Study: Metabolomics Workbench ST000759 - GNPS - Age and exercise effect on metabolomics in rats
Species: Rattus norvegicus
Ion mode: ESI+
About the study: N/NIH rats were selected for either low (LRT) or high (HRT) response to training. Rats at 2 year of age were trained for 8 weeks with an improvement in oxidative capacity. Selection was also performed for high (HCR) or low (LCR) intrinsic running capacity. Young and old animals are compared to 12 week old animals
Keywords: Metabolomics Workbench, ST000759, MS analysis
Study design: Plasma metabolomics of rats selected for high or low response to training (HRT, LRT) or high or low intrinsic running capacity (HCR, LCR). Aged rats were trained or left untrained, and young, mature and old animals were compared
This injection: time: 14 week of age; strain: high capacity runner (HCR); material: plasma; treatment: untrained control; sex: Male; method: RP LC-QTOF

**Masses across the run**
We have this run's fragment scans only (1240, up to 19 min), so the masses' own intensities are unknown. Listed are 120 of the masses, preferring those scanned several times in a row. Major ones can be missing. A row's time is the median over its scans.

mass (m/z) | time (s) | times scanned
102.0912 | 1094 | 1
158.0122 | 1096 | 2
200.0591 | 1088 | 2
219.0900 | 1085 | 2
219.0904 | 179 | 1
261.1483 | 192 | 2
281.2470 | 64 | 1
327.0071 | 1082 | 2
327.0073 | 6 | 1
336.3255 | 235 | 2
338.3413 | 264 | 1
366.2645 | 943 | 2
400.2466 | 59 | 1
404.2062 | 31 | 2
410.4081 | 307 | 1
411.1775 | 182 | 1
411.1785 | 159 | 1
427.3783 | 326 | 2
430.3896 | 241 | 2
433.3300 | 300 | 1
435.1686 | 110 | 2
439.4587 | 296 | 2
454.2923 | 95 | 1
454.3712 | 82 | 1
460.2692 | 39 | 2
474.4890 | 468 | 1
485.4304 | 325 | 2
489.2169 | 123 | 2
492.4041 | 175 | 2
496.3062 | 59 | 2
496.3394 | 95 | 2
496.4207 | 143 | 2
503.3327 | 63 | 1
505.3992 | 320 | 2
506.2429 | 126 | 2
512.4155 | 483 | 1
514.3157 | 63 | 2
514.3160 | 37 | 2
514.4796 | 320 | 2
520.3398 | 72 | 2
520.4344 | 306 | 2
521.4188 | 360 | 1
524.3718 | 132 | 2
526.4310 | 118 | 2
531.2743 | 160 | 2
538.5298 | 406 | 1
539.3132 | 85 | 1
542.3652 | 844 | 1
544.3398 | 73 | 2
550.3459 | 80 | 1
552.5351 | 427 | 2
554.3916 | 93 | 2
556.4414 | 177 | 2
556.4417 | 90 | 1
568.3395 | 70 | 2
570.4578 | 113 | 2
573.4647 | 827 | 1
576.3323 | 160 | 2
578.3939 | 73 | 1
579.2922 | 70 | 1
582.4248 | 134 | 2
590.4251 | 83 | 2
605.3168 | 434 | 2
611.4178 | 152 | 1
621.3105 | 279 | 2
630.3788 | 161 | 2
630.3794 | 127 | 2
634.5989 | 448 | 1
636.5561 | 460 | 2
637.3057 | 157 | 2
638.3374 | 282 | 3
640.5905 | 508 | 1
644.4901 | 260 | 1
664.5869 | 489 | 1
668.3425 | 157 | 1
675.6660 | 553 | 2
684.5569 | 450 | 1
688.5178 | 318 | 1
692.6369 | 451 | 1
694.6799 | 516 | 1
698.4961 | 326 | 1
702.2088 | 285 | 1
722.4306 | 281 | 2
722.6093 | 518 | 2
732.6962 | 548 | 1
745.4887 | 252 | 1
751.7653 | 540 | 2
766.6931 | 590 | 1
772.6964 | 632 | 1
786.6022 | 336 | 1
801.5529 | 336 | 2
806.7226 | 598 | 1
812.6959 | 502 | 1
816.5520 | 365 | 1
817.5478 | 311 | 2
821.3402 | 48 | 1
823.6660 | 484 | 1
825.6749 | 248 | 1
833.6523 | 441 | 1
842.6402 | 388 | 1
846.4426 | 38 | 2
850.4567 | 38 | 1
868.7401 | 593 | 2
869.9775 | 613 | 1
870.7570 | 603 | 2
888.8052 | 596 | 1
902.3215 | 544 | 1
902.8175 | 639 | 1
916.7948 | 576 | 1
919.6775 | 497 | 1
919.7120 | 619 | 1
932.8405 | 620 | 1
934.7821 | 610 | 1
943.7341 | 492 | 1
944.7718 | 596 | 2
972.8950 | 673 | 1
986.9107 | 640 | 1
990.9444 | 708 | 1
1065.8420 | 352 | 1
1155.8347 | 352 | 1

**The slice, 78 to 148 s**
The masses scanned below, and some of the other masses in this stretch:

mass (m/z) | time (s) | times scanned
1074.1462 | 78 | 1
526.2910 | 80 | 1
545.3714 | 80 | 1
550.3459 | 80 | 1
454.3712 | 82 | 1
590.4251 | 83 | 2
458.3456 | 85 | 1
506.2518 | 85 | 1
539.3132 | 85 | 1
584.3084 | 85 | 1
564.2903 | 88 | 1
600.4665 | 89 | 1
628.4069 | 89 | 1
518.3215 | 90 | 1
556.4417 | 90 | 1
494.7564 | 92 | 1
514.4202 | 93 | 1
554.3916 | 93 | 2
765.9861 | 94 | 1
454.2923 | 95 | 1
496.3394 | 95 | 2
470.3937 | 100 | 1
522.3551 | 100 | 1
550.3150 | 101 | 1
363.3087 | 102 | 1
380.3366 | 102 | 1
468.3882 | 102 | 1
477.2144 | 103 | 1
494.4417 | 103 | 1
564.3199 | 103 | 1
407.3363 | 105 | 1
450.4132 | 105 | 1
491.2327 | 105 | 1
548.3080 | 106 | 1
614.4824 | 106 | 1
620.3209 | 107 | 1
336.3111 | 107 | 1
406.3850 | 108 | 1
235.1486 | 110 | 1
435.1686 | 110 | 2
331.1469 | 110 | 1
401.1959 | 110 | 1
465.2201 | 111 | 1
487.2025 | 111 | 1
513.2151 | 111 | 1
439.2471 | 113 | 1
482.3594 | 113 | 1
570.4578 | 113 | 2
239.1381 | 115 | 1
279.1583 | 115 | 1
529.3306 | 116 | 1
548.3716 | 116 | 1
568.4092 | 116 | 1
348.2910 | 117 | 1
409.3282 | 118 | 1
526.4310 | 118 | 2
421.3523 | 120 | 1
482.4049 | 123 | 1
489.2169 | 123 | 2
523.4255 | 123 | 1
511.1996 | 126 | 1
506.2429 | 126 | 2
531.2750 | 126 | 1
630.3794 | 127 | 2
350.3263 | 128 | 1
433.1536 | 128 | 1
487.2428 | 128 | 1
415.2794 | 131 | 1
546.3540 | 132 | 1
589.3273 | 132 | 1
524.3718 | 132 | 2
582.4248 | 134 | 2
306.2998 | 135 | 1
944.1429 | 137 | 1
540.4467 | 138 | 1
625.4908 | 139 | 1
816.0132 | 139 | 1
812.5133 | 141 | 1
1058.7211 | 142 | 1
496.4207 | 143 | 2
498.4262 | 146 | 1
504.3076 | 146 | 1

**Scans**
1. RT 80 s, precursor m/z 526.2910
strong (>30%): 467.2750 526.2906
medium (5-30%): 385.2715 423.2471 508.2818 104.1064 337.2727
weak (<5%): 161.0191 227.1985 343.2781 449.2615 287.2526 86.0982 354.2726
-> Mass differences fit H2O to 508.2818, C2H8NO4P to 385.2715. By mass alone: 104.1064 C5H14NO+.

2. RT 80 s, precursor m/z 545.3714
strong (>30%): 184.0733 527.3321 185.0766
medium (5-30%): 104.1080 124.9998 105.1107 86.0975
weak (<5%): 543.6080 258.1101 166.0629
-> By mass alone: 104.1080 C5H14NO+, 86.0975 C5H12N+. Often a marker: 104.1080 (choline); isomers are possible.

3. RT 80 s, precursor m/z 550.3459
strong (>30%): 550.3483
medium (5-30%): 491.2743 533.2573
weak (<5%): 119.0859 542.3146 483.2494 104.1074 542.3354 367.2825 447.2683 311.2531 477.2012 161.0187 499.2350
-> Mass differences fit C3H9N to 491.2743. By mass alone: 119.0859 C9H11+, 104.1074 C5H14NO+.

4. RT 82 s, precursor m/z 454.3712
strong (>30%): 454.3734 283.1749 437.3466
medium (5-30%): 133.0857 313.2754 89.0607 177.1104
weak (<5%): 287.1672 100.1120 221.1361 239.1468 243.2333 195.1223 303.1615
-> Tentatively CCCCCCCCCCCOCCOCCOCCOCCOCCOCCO or a related isomer (C23H48O7, [M+NH4]+). Likely class: Organooxygen compounds.
Peak assignments: 454.3734: C23H52NO7+ precursor | 437.3466: C23H49O7+ (loss of NH3) | 283.1749: C12H27O7+ | 133.0857: C6H13O3+ | 89.0607: C4H9O2+
Ranked candidates for C23H48O7 [M+NH4]+: CCCCCCCCCCCOCCOCCOCCOCCOCCOCCO, p=0.39 | CCCCCCCCCC(C)OCCOCCOCCOCCOCCOCCO (in silico), p=0.03 | something else, p=0.58

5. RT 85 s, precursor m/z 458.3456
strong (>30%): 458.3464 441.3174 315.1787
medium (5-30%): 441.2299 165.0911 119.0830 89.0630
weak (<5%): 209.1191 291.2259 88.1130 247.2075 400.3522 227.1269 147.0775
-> Mass differences fit NH3 to 441.3174. By mass alone: 88.1130 C5H14N+.

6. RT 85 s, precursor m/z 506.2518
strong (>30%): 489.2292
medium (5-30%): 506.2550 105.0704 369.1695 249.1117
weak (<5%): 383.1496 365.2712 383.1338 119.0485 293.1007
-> Best ion formula, uncertain: C30H36NO6+.
Peak assignments: 506.2550: C30H36NO6+ precursor | 489.2292: C30H33O6+ (loss of NH3) | 383.1496: C22H23O6+ | 369.1695: C22H25O5+ | 249.1117: C14H17O4+ | 105.0704: C8H9+

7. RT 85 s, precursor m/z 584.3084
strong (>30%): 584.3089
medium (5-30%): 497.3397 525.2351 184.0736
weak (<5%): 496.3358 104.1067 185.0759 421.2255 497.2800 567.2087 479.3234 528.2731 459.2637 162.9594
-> Mass differences fit C3H9N to 525.2351. By mass alone: 104.1067 C5H14NO+.

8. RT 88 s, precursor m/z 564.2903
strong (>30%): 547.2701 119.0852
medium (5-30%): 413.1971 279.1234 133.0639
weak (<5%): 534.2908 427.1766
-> Best ion formula, uncertain: C33H42NO7+.
Peak assignments: 547.2701: C33H39O7+ (loss of NH3) | 413.1971: C24H29O6+ | 279.1234: C15H19O5+ | 133.0639: C9H9O+ | 119.0852: C9H11+

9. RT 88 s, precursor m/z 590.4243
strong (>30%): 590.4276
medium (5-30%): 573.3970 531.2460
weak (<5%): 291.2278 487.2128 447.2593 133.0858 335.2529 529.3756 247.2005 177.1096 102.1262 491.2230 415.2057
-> Tentatively CCCCCCCCCc1ccc(OCCOCCOCCOCCOCCOCCOCCOCCO)cc1 (C31H56O9, [M+NH4]+). A better scan would help confirm this.
Peak assignments: 590.4276: C31H60NO9+ precursor | 573.3970: C31H57O9+ (loss of NH3) | 529.3756: C29H53O8+ (loss of C2H7NO) | 447.2593: C22H39O9+
Ranked candidates for C31H56O9 [M+NH4]+: CCCCCCCCCc1ccc(OCCOCCOCCOCCOCCOCCOCCOCCO)cc1, p=0.56 | CCCCC(CCCC)c1ccc(OCCOCCOCCOCCOCCOCCOCCOCCO)cc1, p=0.03 | something else, p=0.41

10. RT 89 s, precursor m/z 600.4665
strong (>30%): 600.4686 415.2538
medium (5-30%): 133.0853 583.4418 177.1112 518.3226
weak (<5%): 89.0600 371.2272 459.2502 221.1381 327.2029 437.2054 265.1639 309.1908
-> Tentatively Polidocanol, CCCCCCCCCCCCOCCOCCOCCOCCOCCOCCOCCOCCOCCO or a related isomer (C30H62O10, [M+NH4]+). Likely class: Organooxygen compounds.
Peak assignments: 600.4686: C30H66NO10+ precursor | 583.4418: C30H63O10+ (loss of NH3) | 415.2538: C18H39O10+ | 371.2272: C16H35O9+ | 327.2029: C14H31O8+ | 221.1381: C10H21O5+ | 177.1112: C8H17O4+ | 133.0853: C6H13O3+ | 89.0600: C4H9O2+

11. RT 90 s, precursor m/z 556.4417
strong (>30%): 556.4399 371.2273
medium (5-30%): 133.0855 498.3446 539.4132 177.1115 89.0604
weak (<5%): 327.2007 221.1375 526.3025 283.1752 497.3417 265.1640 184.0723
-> Tentatively Octaethylene glycol monododecyl ether, CCCCCCCCCCCCOCCOCCOCCOCCOCCOCCOCCOCCO or a related isomer (C28H58O9, [M+NH4]+). Likely class: Organooxygen compounds.
Peak assignments: 556.4399: C28H62NO9+ precursor | 539.4132: C28H59O9+ (loss of NH3) | 371.2273: C16H35O9+ | 327.2007: C14H31O8+ | 221.1375: C10H21O5+ | 177.1115: C8H17O4+ | 133.0855: C6H13O3+ | 89.0604: C4H9O2+
Ranked candidates for C28H58O9 [M+NH4]+: Octaethylene glycol monododecyl ether, CCCCCCCCCCCCOCCOCCOCCOCCOCCOCCOCCOCCO, p=0.41 | something else, p=0.59

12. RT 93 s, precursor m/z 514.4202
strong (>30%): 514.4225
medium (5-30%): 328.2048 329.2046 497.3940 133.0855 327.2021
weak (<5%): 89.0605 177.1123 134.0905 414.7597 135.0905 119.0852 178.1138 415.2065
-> Mass differences fit NH3 to 497.3940. By mass alone: 119.0852 C9H11+, 89.0605 C4H9O2+. Often a marker: 89.0605 (polyethylene glycol unit); isomers are possible.

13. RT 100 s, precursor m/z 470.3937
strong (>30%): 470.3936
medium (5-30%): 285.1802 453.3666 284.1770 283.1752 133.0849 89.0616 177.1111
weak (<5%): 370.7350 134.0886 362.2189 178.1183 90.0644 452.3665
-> Best ion formula, uncertain: C24H54NO7+. The selected precursor is its M+2 isotope peak.

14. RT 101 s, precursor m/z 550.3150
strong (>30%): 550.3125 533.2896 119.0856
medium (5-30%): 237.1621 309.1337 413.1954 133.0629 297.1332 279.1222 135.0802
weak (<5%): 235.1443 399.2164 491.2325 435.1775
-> Mass differences fit NH3 to 533.2896. By mass alone: 119.0856 C9H11+. Tentative formulas, best first: C25H48N3O8S+, score 0.13.

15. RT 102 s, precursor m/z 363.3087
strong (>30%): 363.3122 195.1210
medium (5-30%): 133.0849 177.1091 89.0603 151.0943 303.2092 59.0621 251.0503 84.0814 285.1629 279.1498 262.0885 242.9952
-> Best ion formula, uncertain: C20H43O5+. This spectrum alone may not be enough to confirm it.

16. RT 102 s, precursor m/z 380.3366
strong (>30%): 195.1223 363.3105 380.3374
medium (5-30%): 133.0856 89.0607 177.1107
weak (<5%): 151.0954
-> Likely 3,6,9,12-Tetraoxatetracosan-1-ol, CCCCCCCCCCCCOCCOCCOCCOCCO or a close isomer (C20H42O5, [M+NH4]+). Likely class: Organooxygen compounds.
Peak assignments: 380.3374: C20H46NO5+ precursor | 363.3105: C20H43O5+ (loss of NH3) | 195.1223: C8H19O5+ | 151.0954: C6H15O4+

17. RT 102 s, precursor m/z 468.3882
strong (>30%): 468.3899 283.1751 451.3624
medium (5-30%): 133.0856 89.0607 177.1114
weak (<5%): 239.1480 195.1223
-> Tentatively Hexaethylene glycol monododecyl ether, CCCCCCCCCCCCOCCOCCOCCOCCOCCOCCO or a related isomer (C24H50O7, [M+NH4]+). Likely class: Organooxygen compounds.
Peak assignments: 468.3899: C24H54NO7+ precursor | 451.3624: C24H51O7+ (loss of NH3) | 283.1751: C12H27O7+
Ranked candidates for C24H50O7 [M+NH4]+: Hexaethylene glycol monododecyl ether, CCCCCCCCCCCCOCCOCCOCCOCCOCCOCCO, p=0.27 | CCCCCCCCCCC(C)OCCOCCOCCOCCOCCOCCO (in silico), p=0.04 | CCCCCCCC(CCCC)OCCOCCOCCOCCOCCOCCO, p=0.03 | something else, p=0.66

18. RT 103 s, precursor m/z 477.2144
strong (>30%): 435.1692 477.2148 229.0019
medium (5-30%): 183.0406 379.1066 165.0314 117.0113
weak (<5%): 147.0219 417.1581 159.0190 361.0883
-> Best ion formula, uncertain: C22H39O7P2+. Likely class: Benzene and substituted derivatives.
Peak assignments: 477.2148: C22H39O7P2+ precursor | 435.1692: C19H33O7P2+ (loss of C3H6) | 379.1066: C15H25O7P2+ (loss of C7H14) | 229.0019: C5H11O6P2+ | 165.0314: C5H10O4P+

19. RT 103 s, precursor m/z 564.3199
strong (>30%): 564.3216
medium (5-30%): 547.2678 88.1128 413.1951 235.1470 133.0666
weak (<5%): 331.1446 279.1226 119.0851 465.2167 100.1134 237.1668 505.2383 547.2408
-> By mass alone: 119.0851 C9H11+, 88.1128 C5H14N+.

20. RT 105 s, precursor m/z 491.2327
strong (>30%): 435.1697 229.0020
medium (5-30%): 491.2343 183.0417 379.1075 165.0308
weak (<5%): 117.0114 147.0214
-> Best ion formula, uncertain: C23H41O7P2+. Likely class: Benzene and substituted derivatives.
Peak assignments: 491.2343: C23H41O7P2+ precursor | 435.1697: C19H33O7P2+ (loss of C4H8) | 379.1075: C15H25O7P2+ | 229.0020: C5H11O6P2+ | 165.0308: C5H10O4P+

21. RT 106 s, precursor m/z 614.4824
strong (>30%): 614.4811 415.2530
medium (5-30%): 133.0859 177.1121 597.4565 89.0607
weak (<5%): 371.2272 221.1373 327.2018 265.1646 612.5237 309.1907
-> C31H68NO10+; most likely C31H64O10 as [M+NH4]+. No structure assigned.
Peak assignments: 614.4811: C31H68NO10+ precursor | 597.4565: C31H65O10+ (loss of NH3) | 415.2530: C18H39O10+ | 371.2272: C16H35O9+ | 221.1373: C10H21O5+ | 177.1121: C8H17O4+ | 133.0859: C6H13O3+ | 89.0607: C4H9O2+
Ranked candidates for C31H64O10 [M+NH4]+: CCCCCCCCCCCCCOCCOCCOCCOCCOCCOCCOCCOCCOCCO, p=0.05 | CCCCCCCC(CCCCC)OCCOCCOCCOCCOCCOCCOCCOCCOCCO, p=0.05 | CCCCCCCCCCCC(C)OCCOCCOCCOCCOCCOCCOCCOCCOCCO (in silico), p=0.03 | something else, p=0.87

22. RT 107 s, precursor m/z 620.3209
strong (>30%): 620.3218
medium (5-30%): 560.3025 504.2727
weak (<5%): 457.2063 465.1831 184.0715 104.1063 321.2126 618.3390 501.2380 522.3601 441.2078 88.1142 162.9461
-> Mass differences fit C2H4O2 to 560.3025. By mass alone: 104.1063 C5H14NO+. Often a marker: 104.1063 (choline); isomers are possible.

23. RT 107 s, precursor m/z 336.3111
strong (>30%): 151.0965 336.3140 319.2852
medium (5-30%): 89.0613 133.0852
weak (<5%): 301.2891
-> Mass differences fit NH3 to 319.2852.

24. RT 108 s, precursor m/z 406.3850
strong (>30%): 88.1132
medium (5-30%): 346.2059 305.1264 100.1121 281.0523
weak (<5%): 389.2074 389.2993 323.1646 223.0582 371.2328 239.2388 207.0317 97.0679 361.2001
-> By mass alone: 100.1121 C6H14N+, 88.1132 C5H14N+.

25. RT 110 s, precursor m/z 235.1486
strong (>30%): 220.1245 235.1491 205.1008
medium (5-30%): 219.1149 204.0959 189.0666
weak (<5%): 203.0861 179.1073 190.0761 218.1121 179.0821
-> Tentative formulas, best first: C18H19+, score 0.94.

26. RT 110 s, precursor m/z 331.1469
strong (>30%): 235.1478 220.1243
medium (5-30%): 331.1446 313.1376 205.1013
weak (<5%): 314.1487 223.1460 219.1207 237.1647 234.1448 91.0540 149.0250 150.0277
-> Mass differences fit H2O to 313.1376. Tentative formulas, best first: C18H23N2O2S+, score 0.45.

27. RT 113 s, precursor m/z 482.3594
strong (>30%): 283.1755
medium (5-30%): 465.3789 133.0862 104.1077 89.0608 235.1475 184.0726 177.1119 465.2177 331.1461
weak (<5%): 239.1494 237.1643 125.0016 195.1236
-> By mass alone: 104.1077 C5H14NO+, 89.0608 C4H9O2+. Often a marker: 104.1077 (choline); isomers are possible.

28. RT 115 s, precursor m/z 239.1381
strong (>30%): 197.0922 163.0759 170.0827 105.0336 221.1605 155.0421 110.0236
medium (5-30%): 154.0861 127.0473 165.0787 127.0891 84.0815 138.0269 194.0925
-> Mass differences fit C3H6 to 197.0922. By mass alone: 110.0236 C5H4NO2+, 84.0815 C5H10N+. Often a marker: 84.0815 (lysine or pipecolate immonium); isomers are possible. Tentative formulas, best first: C12H19N2O3+, score 0.21.

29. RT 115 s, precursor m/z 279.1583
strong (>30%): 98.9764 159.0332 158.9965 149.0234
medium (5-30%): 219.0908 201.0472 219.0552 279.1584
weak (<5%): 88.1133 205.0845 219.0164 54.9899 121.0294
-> Likely calcium adduct ion: CaC10H27N2O4+.

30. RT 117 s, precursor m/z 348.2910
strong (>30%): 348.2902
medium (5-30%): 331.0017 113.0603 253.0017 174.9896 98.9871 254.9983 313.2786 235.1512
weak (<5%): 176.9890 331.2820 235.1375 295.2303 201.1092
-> By mass alone: 113.0603 C6H9O2+.

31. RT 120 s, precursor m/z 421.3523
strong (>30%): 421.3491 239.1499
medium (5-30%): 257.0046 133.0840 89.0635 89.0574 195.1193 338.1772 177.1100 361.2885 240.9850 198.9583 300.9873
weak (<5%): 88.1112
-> Composition C23H49O6+; not identified further. Another ion of the same compound would help confirm this.
Peak assignments: 421.3491: C23H49O6+ precursor | 239.1499: C10H23O6+

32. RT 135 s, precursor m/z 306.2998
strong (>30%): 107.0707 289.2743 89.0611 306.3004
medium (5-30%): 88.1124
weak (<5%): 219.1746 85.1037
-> C17H40NO3+; most likely C17H36O3 as [M+NH4]+. No structure assigned. Likely class: Organooxygen compounds.
Peak assignments: 306.3004: C17H40NO3+ precursor | 289.2743: C17H37O3+ (loss of NH3) | 107.0707: C4H11O3+
Ranked candidates for C17H36O3 [M+NH4]+: 2-(2-tridecoxyethoxy)ethanol, CCCCCCCCCCCCCOCCOCCO, p=0.44 | 2-[2-(11-methyldodecoxy)ethoxy]ethanol, CC(C)CCCCCCCCCCOCCOCCO, p=0.03 | something else, p=0.53

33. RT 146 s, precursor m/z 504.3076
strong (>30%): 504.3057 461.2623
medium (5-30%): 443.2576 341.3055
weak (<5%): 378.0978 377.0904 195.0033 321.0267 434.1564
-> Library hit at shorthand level: LPE 18:0 | C23H48NO7P | [M+Na]+. Compound class: lysophosphatidylethanolamine.
Peak assignments: 504.3057: C23H48NNaO7P+ precursor | 461.2623: C21H43NaO7P+ (loss of C2H5N) | 341.3055: C21H41O3+ | 195.0033: C3H9NaO6P+

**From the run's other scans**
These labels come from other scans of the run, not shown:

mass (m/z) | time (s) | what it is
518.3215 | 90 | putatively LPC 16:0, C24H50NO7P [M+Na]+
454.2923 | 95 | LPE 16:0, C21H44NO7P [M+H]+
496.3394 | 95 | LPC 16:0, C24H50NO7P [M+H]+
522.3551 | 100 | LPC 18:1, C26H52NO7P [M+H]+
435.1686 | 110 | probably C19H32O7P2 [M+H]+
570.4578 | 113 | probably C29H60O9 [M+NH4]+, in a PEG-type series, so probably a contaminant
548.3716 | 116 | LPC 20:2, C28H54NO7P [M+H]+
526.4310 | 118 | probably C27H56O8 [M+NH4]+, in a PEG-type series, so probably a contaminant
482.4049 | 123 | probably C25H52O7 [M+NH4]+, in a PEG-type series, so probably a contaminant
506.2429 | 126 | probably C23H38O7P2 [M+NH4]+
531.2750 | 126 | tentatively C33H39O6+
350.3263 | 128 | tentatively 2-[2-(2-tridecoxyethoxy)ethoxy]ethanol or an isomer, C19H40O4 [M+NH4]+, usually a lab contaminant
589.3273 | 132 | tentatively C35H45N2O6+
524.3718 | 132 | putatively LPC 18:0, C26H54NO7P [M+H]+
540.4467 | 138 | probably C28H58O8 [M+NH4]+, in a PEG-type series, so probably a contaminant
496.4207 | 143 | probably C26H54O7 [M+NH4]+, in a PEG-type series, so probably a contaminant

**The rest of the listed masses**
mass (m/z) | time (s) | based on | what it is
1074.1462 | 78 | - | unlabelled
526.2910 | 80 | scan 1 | unlabelled
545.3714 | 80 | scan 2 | unlabelled
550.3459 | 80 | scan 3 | unlabelled
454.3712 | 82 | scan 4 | tentatively CCCCCCCCCCCOCCOCCOCCOCCOCCOCCO or an isomer, C23H48O7 [M+NH4]+, usually a lab contaminant
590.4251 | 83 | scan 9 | tentatively CCCCCCCCCc1ccc(OCCOCCOCCOCCOCCOCCOCCOCCO)cc1, C31H56O9 [M+NH4]+, usually a lab contaminant
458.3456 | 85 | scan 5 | unlabelled
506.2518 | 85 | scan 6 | tentatively C30H36NO6+
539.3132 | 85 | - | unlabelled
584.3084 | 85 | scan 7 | unlabelled
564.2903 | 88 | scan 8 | tentatively C33H42NO7+
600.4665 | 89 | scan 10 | tentatively Polidocanol or an isomer, C30H62O10 [M+NH4]+, usually a lab contaminant
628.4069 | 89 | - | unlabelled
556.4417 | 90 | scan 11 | tentatively Octaethylene glycol monododecyl ether or an isomer, C28H58O9 [M+NH4]+, usually a lab contaminant
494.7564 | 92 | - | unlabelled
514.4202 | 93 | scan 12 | unlabelled
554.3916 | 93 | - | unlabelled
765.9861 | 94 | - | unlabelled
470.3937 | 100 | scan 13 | perhaps an isotope peak of C24H54NO7+
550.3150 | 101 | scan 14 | unlabelled
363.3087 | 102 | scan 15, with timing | probably [M+H]+ of the molecule that gives 380.3366 (likely 3,6,9,12-Tetraoxatetracosan-1-ol or an isomer), usually a lab contaminant
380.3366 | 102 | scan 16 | likely 3,6,9,12-Tetraoxatetracosan-1-ol or an isomer, C20H42O5 [M+NH4]+, usually a lab contaminant
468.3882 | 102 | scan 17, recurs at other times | tentatively Hexaethylene glycol monododecyl ether or an isomer, C24H50O7 [M+NH4]+, usually a lab contaminant (perhaps background, or a peak's tail)
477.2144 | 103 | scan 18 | tentatively C22H39O7P2+
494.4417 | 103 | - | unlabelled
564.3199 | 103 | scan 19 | unlabelled
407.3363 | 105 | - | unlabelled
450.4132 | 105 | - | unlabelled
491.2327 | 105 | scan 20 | tentatively C23H41O7P2+
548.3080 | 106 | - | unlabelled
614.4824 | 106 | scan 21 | probably C31H64O10 [M+NH4]+, in a PEG-type series, so probably a contaminant
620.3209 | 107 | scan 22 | unlabelled
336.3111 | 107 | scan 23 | unlabelled
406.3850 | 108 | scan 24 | unlabelled
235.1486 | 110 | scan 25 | unlabelled
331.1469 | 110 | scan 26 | unlabelled
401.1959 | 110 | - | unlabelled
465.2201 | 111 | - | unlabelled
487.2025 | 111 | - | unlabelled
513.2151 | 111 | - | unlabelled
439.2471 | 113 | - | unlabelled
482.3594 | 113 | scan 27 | unlabelled
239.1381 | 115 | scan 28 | unlabelled
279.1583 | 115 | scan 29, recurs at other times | probably a calcium adduct ion (perhaps background, or a peak's tail)
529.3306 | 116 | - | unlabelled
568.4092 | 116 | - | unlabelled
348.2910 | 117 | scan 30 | unlabelled
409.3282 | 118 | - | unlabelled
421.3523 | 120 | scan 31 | probably C23H49O6+
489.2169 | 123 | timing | probably [M+H]+ of the molecule that gives 506.2429 (C23H38O7P2)
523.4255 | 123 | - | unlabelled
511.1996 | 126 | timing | probably [M+Na]+ of the molecule that gives 506.2429 (C23H38O7P2)
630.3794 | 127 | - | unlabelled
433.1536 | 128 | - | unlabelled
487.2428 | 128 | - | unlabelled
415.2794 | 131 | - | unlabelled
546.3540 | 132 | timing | probably [M+Na]+ of the molecule that gives 524.3718 (putatively LPC 18:0)
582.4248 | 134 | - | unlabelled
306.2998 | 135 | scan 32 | probably C17H36O3 [M+NH4]+, in a PEG-type series, so probably a contaminant
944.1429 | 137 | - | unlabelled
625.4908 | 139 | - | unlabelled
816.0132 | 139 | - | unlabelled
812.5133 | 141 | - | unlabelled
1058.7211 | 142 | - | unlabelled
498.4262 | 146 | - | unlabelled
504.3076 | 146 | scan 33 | putatively LPE 18:0, C23H48NO7P [M+Na]+

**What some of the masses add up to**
- At 102 s, 2 masses probably come from one molecule, likely 3,6,9,12-Tetraoxatetracosan-1-ol or an isomer (C20H42O5), usually a lab contaminant: 380.3366 [M+NH4]+ and 363.3087 [M+H]+.
- At 126 s, 3 masses probably come from one molecule, C23H38O7P2: 506.2429 [M+NH4]+, 489.2169 [M+H]+ and 511.1996 [M+Na]+.
- At 132 s, 2 masses probably come from one molecule, putatively LPC 18:0 (C26H54NO7P): 524.3718 [M+H]+ and 546.3540 [M+Na]+.